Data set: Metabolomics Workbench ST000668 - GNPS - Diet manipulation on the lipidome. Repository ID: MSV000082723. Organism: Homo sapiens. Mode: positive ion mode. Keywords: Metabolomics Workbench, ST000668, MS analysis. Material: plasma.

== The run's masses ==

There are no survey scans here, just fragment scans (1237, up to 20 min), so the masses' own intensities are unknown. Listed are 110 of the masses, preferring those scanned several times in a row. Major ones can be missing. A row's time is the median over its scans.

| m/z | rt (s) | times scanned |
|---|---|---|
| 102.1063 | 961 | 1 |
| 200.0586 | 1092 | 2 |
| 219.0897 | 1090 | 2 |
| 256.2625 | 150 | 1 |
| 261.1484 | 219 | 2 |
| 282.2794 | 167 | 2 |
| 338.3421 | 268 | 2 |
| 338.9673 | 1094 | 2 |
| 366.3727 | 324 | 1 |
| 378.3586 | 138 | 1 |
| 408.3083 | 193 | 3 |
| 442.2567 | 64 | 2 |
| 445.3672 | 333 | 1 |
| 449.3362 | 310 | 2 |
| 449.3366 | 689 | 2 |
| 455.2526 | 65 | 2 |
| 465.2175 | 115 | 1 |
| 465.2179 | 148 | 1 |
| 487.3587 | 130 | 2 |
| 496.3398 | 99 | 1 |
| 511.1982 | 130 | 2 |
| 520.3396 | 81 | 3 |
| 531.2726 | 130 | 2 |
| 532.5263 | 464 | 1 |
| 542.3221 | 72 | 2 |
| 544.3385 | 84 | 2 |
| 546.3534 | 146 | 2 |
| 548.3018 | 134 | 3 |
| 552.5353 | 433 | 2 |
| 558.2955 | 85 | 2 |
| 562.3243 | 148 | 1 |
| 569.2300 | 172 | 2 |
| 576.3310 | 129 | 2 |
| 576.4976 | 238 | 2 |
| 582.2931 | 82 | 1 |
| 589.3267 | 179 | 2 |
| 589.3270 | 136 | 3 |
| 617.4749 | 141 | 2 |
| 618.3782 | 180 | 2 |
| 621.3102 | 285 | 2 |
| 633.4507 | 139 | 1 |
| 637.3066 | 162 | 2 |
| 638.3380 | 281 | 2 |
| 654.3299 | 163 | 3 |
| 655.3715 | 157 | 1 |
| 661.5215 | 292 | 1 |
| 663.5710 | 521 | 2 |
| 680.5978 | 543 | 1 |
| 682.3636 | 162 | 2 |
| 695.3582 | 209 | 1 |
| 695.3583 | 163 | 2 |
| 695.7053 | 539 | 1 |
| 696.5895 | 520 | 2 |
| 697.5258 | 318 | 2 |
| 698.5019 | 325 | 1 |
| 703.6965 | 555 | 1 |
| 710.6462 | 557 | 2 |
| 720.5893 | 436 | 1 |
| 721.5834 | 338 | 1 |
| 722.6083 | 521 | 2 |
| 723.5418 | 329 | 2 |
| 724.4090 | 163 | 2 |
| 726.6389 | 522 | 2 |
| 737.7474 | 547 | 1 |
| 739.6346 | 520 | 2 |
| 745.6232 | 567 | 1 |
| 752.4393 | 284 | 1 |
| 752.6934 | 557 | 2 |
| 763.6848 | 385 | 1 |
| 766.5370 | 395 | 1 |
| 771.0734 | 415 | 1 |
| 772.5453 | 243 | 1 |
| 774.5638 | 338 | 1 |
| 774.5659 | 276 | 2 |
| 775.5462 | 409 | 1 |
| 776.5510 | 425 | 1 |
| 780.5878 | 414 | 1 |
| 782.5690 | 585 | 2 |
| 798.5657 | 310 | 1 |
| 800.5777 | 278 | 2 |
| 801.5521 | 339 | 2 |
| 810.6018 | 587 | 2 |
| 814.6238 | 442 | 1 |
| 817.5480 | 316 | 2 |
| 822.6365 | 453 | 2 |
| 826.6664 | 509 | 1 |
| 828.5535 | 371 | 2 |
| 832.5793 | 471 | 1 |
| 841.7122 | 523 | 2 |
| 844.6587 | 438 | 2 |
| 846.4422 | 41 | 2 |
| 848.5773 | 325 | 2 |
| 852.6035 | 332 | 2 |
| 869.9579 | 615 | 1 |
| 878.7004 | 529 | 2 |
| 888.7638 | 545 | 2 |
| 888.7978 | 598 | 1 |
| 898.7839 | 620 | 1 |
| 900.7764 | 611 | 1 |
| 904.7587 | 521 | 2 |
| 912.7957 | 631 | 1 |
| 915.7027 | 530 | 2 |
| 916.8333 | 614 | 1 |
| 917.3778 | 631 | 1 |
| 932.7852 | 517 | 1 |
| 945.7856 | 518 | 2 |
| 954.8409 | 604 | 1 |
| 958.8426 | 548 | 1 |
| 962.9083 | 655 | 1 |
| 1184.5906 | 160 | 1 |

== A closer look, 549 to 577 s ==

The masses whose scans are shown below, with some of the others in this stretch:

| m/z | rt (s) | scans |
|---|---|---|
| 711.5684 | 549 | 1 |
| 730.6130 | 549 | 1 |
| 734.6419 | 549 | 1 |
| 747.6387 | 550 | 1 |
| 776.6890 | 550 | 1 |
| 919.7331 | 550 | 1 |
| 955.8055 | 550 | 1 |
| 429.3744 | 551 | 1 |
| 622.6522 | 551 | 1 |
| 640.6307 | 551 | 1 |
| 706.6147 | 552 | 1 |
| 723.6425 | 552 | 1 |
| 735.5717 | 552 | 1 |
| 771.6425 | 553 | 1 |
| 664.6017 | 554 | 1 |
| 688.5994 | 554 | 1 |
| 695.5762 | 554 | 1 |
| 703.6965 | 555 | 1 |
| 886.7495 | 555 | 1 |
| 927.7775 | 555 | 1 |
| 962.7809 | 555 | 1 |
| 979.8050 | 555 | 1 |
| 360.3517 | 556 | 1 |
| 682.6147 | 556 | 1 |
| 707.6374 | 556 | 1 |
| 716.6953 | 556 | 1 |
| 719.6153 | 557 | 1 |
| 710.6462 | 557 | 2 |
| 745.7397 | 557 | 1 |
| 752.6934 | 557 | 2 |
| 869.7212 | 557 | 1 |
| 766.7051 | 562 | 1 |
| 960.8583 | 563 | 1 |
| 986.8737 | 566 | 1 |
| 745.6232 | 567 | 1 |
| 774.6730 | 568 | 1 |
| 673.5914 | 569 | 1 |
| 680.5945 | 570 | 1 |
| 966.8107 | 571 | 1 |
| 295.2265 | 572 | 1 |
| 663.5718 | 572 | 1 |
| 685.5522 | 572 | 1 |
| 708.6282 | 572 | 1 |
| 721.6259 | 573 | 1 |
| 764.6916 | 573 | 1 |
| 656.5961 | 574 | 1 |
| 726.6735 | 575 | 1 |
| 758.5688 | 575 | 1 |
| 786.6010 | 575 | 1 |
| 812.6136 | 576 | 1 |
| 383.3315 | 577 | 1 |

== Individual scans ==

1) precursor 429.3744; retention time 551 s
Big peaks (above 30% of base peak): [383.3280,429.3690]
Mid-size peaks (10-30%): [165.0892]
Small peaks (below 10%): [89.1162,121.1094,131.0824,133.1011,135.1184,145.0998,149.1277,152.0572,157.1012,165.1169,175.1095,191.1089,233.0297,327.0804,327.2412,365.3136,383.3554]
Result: Ion formula probably C29H49O2+. A better scan would help confirm this.

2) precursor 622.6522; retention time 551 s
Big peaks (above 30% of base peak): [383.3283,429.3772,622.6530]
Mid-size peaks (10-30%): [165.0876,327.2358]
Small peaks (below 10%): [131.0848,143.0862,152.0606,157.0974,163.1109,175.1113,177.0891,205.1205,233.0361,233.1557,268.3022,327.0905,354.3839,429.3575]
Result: Small ions: 143.0862 C11H11+, 131.0848 C10H11+. No formula scored well. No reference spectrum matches.

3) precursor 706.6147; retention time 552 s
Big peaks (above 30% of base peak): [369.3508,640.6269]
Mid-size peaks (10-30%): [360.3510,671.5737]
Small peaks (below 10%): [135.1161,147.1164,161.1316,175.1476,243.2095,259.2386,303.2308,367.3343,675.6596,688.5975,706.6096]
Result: Fragment formulas: 671.5737 C47H75O2+, 369.3508 C27H45+, 367.3343 C27H43+, 303.2308 C20H31O2+. Lipid CE 20:4;O (C47H76O3, [M+NH4]+); chains and positions are not fixed.

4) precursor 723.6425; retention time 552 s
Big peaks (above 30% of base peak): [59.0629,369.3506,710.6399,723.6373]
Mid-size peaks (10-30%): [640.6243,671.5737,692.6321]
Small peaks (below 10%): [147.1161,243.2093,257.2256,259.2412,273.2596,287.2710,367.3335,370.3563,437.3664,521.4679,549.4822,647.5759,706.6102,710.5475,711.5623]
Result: Ion formula probably C47H83N2O3+. Another ion of the same compound would help confirm this.

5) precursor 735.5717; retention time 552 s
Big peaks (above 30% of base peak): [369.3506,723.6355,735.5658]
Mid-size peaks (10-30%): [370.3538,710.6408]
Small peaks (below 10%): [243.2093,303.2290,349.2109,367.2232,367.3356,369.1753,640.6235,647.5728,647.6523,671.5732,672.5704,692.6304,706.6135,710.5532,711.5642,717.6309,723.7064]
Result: Ion formula probably C49H76NaO3+. Another ion of the same compound would help confirm this.

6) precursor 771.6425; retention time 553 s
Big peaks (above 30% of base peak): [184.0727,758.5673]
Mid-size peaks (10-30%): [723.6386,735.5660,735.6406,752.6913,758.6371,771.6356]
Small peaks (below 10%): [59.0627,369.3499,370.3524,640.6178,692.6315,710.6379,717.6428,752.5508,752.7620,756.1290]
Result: Ion formula probably C44H88N2O6P+. Some main peaks are unassigned, so the spectrum may be mixed.

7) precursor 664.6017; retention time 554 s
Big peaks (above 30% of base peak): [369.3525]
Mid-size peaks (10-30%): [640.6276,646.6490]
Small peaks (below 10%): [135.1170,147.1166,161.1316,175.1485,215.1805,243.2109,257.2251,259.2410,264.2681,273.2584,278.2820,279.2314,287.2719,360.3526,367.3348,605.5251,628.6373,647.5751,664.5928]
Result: cholesteryl ester; CE 18:3; C45H74O2; [M+NH4]+. The chain is known only by its carbons and double bonds.

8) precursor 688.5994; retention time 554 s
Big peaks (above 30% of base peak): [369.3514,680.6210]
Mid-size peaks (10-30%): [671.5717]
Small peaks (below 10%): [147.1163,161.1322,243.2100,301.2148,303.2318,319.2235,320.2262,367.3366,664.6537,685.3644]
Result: Fragment formulas: 671.5717 C47H75O2+, 369.3514 C27H45+. [M+NH4]+ of CE 20:5, C47H74O2 (rule-based lipid annotation). Double-bond position and branching are not determined.

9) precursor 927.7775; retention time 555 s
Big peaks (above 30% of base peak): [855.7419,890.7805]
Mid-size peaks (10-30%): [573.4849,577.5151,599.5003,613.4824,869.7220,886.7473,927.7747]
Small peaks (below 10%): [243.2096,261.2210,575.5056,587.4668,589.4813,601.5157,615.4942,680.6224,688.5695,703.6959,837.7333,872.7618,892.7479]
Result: Ion formula C57H103N2O7+; adduct and structure open. Another ion of the same compound would help confirm this.

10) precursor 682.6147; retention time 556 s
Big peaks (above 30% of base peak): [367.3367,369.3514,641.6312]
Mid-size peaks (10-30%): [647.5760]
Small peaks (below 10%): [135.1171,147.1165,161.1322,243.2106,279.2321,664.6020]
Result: Lipid CE 18:2;O (C45H76O3, [M+NH4]+); chains and positions are not fixed.

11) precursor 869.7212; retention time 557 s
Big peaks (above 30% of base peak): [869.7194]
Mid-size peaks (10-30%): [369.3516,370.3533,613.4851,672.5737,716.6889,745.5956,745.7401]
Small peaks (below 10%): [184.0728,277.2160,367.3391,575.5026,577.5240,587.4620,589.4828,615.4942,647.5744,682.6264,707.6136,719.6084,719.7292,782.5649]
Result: Ion formula probably C55H97O7+. Another ion of the same compound would help confirm this.

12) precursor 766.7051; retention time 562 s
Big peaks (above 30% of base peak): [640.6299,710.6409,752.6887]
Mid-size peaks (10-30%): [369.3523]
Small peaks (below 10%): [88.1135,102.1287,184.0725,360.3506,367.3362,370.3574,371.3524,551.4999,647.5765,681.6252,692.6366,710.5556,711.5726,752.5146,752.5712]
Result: Precursor loses C4H8 to 710.6409. Small ions: 102.1287 C6H16N+. No formula scored well. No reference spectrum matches.

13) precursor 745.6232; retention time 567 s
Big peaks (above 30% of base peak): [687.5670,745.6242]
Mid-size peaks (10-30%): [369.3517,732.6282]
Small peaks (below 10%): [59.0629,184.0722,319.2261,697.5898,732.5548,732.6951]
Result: Likely the lipid SM 37:1;O2 (C42H85N2O6P, [M+H]+). A better scan would help confirm this.

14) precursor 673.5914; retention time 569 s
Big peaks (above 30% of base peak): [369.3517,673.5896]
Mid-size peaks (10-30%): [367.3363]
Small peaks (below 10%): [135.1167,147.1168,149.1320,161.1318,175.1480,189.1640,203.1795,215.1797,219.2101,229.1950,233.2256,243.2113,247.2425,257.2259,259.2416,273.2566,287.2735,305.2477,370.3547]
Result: Likely the lipid CE 20:4 (C47H76O2, [M+H]+). A better scan would help confirm this.

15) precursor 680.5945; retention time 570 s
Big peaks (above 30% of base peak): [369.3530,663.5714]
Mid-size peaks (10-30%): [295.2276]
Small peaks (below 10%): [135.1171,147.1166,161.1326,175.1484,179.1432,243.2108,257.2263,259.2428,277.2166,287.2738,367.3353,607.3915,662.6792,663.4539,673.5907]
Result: Ion C45H78NO3+, likely [M+NH4]+ of C45H74O3; structure open. Likely class: Steroids and steroid derivatives.
Possible structures for C45H74O3 [M+NH4]+ (probability): CCCCCc1oc(CCCCCCC(=O)OC2CCC3(C)C(=CCC4C3CCC3(C)C(C(C)CCCC(C)C)CCC43)C2)c(C)c1C 0.14; CCCc1oc(CCCCCCCCC(=O)OC2CCC3(C)C(=CCC4C3CCC3(C)C(C(C)CCCC(C)C)CCC43)C2)c(C)c1C 0.10; not listed 0.76

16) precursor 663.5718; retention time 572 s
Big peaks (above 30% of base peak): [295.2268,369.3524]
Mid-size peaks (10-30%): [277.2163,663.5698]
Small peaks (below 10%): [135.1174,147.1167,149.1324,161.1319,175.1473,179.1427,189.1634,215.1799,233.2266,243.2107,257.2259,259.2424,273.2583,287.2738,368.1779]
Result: Appears at about the same time as scan 15, and together they fit one molecule, C45H74O3, as [M+NH4]+ there and [M+H]+ here. So this ion is probably C45H75O3+.
Possible structures for C45H74O3 [M+H]+ (probability): CCCCCc1oc(CCCCCCC(=O)OC2CCC3(C)C(=CCC4C3CCC3(C)C(C(C)CCCC(C)C)CCC43)C2)c(C)c1C 0.14; not listed 0.86

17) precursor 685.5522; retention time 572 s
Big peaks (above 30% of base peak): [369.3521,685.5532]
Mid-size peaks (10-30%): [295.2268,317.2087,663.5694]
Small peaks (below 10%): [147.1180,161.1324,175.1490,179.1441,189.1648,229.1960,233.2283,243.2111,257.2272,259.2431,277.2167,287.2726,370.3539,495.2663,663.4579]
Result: Appears at about the same time as scan 15, and together they fit one molecule, C45H74O3, as [M+NH4]+ there and [M+Na]+ here. That would make the ion C45H74NaO3+.

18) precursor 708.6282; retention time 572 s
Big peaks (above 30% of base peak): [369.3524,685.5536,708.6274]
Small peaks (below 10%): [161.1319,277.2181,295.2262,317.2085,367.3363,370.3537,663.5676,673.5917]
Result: Ion C47H82NO3+, likely [M+NH4]+ of C47H78O3; structure open. Some main peaks are unassigned, so the spectrum may be mixed.

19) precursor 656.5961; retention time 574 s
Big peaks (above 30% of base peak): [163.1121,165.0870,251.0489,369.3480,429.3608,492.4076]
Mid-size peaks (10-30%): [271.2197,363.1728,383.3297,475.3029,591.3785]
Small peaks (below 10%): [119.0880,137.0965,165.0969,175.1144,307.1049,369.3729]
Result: Ion formula probably C43H78NO3+. A better scan would help confirm this.

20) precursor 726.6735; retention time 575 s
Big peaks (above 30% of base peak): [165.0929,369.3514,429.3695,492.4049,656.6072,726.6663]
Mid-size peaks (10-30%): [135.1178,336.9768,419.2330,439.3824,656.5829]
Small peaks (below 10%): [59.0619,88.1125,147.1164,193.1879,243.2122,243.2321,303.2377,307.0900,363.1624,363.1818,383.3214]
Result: Small ions: 147.1164 C11H15+, 135.1178 C10H15+, 88.1125 C5H14N+. No formula scored well. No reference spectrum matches.

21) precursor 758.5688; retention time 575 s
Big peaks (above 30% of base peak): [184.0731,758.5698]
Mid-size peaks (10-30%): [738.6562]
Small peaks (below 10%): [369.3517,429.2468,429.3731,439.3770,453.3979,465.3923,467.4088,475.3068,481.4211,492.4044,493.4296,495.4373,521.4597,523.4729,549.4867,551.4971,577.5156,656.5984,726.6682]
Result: Fragments are those of a phosphatidylcholine. Mass fits PC 34:2, C42H80NO8P, as [M+H]+. Sum composition; the individual chains are not resolved.

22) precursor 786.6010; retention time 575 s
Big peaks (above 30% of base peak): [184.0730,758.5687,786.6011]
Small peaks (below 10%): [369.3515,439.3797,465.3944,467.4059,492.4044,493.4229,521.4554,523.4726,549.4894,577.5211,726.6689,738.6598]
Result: PC 36:2, C44H84NO8P, [M+H]+; phosphatidylcholine by its class-specific fragments.

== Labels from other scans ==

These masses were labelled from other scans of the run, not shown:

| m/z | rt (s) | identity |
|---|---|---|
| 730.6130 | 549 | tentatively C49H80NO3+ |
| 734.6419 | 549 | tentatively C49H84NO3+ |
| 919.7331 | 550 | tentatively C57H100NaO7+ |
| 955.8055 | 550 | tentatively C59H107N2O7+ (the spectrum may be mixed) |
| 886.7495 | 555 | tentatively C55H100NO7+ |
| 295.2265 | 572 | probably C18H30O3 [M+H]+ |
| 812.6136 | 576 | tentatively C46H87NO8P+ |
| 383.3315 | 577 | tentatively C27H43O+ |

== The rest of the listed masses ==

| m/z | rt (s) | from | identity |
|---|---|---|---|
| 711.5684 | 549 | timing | probably [M+Na]+ of the molecule that gives 706.6147 (CE 20:4;O) |
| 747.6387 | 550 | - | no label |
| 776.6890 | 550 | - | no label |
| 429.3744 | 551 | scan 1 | tentatively C29H49O2+ |
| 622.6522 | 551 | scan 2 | no label |
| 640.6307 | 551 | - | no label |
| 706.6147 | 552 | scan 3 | CE 20:4;O, C47H76O3 [M+NH4]+ |
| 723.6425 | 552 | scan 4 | tentatively C47H83N2O3+ |
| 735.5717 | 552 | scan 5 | tentatively C49H76NaO3+ |
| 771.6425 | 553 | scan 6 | tentatively C44H88N2O6P+ (the spectrum may be mixed) |
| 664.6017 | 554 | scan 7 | CE 18:3, C45H74O2 [M+NH4]+ |
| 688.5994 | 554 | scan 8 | CE 20:5, C47H74O2 [M+NH4]+ |
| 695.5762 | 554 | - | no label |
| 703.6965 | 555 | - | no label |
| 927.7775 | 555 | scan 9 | probably C57H103N2O7+ |
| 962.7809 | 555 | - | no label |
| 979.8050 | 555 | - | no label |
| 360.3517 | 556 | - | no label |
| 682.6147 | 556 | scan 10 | CE 18:2;O, C45H76O3 [M+NH4]+ |
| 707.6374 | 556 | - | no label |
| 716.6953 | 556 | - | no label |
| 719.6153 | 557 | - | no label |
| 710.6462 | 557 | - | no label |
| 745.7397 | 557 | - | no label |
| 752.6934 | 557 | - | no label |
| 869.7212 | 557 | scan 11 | tentatively C55H97O7+ |
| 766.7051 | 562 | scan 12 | no label |
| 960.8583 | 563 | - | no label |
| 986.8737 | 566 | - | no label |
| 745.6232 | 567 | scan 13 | likely SM 37:1;O2, C42H85N2O6P [M+H]+ |
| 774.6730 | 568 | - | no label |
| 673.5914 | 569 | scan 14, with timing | likely CE 20:4, C47H76O2 [M+H]+, though it may just be [M+H-H2O]+ of the molecule that gives 708.6282 (C47H78O3) |
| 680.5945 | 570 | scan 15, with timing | probably [M+NH4]+ of the molecule that gives 663.5718 (C45H74O3) |
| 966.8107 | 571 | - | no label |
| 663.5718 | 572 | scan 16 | probably C45H74O3 [M+H]+ |
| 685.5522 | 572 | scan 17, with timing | probably [M+Na]+ of the molecule that gives 663.5718 (C45H74O3) |
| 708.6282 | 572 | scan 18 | probably C47H78O3 [M+NH4]+ (the spectrum may be mixed) |
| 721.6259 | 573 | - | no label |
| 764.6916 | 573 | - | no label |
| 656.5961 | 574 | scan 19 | tentatively C43H78NO3+ |
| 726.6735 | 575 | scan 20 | no label |
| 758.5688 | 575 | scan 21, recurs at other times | PC 34:2, C42H80NO8P [M+H]+ (perhaps background, or a peak's tail) |
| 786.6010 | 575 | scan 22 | PC 36:2, C44H84NO8P [M+H]+ |

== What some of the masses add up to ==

- At 552 s, 2 masses probably come from one molecule, CE 20:4;O (C47H76O3): 706.6147 [M+NH4]+ and 711.5684 [M+Na]+.
- At 572 s, 3 masses probably come from one molecule, C45H74O3: 663.5718 [M+H]+, 685.5522 [M+Na]+ and 680.5945 [M+NH4]+.